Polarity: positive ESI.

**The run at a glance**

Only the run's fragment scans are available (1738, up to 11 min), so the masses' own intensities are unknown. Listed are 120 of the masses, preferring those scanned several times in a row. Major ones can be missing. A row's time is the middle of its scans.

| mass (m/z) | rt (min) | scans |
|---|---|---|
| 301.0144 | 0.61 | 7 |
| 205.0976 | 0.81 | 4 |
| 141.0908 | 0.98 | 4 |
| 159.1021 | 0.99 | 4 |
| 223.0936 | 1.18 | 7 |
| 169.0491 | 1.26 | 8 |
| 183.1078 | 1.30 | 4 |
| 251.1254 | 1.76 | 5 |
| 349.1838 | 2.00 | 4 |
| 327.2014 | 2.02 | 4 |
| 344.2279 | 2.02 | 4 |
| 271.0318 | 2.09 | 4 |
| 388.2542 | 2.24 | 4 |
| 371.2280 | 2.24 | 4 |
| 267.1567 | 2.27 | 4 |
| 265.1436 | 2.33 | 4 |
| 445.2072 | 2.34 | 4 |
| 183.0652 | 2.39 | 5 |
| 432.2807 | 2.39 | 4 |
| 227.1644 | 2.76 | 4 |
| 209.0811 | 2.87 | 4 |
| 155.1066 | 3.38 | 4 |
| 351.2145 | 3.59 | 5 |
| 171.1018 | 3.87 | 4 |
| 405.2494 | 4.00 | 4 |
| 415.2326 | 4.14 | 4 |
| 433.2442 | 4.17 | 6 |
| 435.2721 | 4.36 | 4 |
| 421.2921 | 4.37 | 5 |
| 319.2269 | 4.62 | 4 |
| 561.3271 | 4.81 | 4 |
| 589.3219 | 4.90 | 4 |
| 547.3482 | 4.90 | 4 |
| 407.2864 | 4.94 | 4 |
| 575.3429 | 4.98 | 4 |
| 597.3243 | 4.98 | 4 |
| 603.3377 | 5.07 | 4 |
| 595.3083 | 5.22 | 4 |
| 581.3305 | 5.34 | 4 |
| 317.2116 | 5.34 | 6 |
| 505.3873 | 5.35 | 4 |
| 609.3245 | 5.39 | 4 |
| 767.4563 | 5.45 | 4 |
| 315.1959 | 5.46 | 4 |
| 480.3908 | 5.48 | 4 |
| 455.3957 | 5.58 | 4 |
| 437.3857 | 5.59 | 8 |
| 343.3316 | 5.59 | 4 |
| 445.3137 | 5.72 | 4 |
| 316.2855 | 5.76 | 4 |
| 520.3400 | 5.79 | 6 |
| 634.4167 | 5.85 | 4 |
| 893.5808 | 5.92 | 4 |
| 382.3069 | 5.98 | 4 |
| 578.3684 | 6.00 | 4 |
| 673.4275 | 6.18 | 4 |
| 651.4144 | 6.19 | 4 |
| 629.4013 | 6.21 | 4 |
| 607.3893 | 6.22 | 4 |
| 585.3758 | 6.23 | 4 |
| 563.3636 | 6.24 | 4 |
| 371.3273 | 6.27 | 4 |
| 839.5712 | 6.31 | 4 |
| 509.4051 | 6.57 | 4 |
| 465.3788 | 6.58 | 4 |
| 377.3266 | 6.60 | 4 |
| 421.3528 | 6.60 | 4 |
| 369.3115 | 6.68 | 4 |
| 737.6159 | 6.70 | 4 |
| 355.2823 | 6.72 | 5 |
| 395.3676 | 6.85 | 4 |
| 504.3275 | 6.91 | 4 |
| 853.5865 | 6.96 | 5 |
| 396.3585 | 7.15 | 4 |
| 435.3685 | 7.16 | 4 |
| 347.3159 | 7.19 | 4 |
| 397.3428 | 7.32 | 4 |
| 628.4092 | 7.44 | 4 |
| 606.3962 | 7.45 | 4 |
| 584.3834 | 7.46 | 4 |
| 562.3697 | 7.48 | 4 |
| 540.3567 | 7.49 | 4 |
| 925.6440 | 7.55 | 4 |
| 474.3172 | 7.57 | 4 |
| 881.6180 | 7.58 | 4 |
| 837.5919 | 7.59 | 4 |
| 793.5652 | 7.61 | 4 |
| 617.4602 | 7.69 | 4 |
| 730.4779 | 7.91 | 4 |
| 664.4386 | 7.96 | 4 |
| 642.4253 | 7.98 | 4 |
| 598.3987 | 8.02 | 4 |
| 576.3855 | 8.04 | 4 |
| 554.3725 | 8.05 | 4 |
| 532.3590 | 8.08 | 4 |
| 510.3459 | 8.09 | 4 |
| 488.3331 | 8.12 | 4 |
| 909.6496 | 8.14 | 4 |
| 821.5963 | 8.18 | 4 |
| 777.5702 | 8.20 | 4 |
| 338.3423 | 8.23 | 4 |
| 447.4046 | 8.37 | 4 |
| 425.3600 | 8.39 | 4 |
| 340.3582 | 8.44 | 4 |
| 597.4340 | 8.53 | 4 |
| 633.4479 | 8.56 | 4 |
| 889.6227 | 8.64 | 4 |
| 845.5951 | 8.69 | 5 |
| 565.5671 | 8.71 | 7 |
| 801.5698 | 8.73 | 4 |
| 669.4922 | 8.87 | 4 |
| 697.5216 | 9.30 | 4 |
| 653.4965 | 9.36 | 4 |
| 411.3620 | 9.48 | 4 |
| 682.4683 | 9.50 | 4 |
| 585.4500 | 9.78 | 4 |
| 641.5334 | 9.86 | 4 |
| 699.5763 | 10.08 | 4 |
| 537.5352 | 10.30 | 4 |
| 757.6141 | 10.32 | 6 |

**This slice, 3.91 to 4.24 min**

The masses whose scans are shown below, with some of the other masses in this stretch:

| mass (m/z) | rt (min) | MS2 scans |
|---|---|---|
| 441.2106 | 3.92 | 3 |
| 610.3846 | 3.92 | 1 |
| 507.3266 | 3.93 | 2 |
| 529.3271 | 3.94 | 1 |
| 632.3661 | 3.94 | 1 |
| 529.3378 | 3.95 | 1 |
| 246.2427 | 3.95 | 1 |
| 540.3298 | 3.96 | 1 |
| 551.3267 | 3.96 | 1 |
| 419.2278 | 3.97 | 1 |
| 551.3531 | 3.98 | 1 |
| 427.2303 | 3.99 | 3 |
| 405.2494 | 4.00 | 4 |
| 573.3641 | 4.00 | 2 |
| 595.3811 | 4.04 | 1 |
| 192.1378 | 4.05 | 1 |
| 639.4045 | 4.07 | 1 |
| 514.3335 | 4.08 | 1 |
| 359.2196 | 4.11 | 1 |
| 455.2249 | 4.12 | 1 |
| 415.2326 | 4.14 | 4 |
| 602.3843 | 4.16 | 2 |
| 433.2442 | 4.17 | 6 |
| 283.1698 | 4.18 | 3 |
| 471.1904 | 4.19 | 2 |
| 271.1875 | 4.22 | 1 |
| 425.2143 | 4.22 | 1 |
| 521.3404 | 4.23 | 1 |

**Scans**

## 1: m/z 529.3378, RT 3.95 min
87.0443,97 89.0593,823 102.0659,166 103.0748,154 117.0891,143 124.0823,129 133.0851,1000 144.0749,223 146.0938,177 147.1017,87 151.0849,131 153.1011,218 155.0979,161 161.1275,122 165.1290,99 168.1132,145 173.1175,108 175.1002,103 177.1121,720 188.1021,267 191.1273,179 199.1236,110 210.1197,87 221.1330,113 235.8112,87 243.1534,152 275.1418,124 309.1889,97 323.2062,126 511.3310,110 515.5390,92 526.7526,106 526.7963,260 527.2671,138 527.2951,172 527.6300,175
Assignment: Assigned ions: 133.0851 C6H13O3+, 89.0593 C4H9O2+. Best ion formula, uncertain: C28H49O9+. Estimated probability 0.59.

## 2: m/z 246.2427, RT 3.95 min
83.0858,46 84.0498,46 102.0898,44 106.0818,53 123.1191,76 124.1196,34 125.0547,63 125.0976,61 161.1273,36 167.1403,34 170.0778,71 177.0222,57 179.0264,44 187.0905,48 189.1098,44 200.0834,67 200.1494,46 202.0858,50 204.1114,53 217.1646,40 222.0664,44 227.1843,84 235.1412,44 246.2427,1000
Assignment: Best ion formula, uncertain: C14H32NO2+.

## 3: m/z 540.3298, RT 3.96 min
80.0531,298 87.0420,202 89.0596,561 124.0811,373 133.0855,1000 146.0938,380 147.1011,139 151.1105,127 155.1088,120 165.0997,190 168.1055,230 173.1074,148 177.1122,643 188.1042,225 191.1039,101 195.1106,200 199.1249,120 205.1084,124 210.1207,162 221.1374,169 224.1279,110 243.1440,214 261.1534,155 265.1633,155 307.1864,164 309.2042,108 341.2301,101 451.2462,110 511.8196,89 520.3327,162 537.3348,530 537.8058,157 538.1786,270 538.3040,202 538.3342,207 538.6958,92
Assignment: Fragments with one fitting formula: 173.1074 C11H13N2+, 89.0596 C4H9O2+.

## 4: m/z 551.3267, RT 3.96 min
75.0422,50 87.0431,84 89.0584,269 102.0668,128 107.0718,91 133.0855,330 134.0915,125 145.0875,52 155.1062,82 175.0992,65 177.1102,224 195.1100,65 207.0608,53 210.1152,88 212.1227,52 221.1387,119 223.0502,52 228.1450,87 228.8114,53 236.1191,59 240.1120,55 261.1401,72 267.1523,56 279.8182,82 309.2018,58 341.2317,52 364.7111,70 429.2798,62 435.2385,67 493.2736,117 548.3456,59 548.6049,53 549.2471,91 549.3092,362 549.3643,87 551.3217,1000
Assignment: Fragments with one fitting formula: 155.1062 C9H15O2+, 133.0855 C6H13O3+, 87.0431 C4H7O2+.

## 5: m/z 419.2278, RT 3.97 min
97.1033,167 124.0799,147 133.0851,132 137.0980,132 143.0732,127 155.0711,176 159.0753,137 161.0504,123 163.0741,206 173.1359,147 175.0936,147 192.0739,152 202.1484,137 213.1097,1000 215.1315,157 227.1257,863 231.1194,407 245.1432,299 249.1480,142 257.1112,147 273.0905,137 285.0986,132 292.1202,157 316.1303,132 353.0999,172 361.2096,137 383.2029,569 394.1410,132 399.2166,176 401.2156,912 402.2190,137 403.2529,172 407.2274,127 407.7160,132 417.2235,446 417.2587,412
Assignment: Best ion formula, uncertain: C21H31N4O5+. This scan alone may not settle the call.

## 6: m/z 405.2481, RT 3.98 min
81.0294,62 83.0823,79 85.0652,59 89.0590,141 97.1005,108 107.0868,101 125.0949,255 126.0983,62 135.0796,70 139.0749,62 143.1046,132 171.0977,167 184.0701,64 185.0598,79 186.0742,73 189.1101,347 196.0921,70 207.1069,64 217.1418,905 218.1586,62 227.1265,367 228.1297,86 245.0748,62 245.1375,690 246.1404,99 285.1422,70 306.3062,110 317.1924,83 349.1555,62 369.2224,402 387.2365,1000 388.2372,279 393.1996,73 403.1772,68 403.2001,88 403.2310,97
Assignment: Best ion formula, uncertain: C20H37O8+. This scan alone may not settle the call. Estimated probability 0.79.

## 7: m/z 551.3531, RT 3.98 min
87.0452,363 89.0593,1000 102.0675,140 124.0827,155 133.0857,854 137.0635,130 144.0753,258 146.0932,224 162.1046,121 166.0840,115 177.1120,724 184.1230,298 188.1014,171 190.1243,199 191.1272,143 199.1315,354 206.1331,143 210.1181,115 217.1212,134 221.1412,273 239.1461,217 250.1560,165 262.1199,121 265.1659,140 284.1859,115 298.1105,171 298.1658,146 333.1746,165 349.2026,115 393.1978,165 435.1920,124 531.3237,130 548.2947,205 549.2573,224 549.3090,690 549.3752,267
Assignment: Fragments with one fitting formula: 133.0857 C6H13O3+, 89.0593 C4H9O2+.

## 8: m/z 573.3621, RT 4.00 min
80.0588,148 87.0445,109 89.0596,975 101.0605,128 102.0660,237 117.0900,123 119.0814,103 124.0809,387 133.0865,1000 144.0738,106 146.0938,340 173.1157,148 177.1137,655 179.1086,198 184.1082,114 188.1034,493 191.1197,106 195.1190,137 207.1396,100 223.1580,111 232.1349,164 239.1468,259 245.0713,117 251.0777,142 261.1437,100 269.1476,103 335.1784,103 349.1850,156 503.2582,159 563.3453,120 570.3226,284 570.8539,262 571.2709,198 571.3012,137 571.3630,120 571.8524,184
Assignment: Best ion formula, uncertain: C30H53O10+. This scan alone may not settle the call.

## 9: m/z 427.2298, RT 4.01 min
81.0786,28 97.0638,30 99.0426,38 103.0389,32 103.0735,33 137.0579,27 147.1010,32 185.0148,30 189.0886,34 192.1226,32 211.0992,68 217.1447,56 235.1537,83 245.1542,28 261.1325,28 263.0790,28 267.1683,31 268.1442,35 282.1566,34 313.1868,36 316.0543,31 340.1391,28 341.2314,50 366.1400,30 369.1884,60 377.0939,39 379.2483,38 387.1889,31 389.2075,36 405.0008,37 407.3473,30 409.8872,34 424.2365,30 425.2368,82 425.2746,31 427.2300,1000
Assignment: Best ion formula, uncertain: C20H36NaO8+. This scan alone may not settle the call.

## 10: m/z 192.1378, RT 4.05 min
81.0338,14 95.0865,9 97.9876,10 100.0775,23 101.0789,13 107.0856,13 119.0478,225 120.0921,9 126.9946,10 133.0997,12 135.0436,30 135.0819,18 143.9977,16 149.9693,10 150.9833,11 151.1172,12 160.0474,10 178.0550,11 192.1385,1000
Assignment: Best ion formula, uncertain: C12H18NO+. This scan alone may not settle the call.

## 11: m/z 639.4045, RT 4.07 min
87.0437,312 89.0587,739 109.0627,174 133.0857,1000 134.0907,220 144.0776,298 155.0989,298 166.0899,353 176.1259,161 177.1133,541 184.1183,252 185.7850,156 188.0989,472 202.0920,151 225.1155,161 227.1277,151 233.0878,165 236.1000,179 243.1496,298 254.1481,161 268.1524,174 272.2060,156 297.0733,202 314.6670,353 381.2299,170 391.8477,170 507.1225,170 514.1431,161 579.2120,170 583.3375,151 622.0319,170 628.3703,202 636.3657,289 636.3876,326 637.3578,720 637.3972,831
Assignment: Fragments with one fitting formula: 133.0857 C6H13O3+, 87.0437 C4H7O2+.

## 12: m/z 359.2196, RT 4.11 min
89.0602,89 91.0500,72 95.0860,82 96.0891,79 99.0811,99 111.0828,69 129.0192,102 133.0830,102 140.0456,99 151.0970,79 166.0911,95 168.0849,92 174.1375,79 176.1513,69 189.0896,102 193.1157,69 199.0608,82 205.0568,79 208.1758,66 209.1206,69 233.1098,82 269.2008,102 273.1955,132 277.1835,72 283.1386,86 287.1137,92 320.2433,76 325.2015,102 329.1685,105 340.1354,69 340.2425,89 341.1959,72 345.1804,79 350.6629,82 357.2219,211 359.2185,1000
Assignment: Peaks explained: 99.0811 C6H11O+, 95.0860 C7H11+. Best ion formula, uncertain: C20H32NaO4+.

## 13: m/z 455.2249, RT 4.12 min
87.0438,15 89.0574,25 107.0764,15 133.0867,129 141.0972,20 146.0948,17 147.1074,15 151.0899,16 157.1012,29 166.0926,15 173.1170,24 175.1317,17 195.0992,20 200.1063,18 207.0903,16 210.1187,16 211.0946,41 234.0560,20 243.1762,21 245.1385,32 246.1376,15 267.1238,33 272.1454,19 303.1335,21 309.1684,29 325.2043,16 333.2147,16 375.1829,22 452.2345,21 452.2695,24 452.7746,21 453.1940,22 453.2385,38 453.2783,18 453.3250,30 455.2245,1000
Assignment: Best ion formula, uncertain: C21H36NaO9+. This scan alone may not settle the call.

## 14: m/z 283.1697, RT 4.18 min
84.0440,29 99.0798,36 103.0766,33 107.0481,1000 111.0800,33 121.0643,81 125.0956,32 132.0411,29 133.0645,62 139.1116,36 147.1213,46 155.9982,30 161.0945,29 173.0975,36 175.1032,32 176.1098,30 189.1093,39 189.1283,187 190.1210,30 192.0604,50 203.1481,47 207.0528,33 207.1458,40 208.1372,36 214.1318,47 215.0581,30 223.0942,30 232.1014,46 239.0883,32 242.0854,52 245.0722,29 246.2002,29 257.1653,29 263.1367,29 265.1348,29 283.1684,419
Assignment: Fragment formulas: 133.0645 C9H9O+, 121.0643 C8H9O+, 107.0481 C7H7O+. Best ion formula, uncertain: C19H23O2+. Estimated probability 0.83.

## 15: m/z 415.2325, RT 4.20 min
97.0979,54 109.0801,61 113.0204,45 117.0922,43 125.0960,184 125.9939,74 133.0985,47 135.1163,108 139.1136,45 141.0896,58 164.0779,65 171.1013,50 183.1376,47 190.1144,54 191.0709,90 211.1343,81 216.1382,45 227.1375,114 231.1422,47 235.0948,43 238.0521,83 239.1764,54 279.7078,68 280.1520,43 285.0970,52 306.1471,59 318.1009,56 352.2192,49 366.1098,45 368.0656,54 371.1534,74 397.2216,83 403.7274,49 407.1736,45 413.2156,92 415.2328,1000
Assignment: Best ion formula, uncertain: C21H35O8+. This scan alone may not settle the call.

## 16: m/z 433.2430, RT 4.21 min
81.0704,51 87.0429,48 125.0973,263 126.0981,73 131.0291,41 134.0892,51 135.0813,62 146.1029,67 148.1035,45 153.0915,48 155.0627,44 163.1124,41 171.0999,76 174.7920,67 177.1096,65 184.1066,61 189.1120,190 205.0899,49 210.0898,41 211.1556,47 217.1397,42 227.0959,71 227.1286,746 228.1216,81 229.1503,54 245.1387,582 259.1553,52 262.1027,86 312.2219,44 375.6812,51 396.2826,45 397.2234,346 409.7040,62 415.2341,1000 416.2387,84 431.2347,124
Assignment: Best ion formula, uncertain: C21H37O9+. This scan alone may not settle the call.

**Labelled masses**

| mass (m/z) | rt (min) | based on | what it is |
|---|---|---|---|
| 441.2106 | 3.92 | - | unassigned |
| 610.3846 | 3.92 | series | likely an ethoxylated polymer, in a series with steps of C2H4O |
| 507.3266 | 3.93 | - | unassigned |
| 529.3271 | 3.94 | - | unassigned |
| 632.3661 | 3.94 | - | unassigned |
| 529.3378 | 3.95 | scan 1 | tentatively C28H49O9+ |
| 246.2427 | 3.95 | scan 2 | tentatively C14H32NO2+ |
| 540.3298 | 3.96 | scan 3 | unassigned |
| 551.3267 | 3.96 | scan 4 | unassigned |
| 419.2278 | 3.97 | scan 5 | tentatively C21H31N4O5+ |
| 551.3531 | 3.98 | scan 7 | unassigned |
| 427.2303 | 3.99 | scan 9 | tentatively C20H36NaO8+ |
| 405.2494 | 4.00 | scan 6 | tentatively C20H37O8+ |
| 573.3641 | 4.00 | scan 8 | tentatively C30H53O10+ |
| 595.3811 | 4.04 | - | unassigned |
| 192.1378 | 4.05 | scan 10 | tentatively C12H18NO+ |
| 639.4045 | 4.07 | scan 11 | unassigned |
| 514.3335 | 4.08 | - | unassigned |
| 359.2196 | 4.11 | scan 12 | tentatively C20H32NaO4+ |
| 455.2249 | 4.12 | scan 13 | tentatively C21H36NaO9+ |
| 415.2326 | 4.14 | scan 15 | tentatively C21H35O8+ |
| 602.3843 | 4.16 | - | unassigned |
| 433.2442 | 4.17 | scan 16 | tentatively C21H37O9+ |
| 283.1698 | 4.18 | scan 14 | tentatively C19H23O2+ |
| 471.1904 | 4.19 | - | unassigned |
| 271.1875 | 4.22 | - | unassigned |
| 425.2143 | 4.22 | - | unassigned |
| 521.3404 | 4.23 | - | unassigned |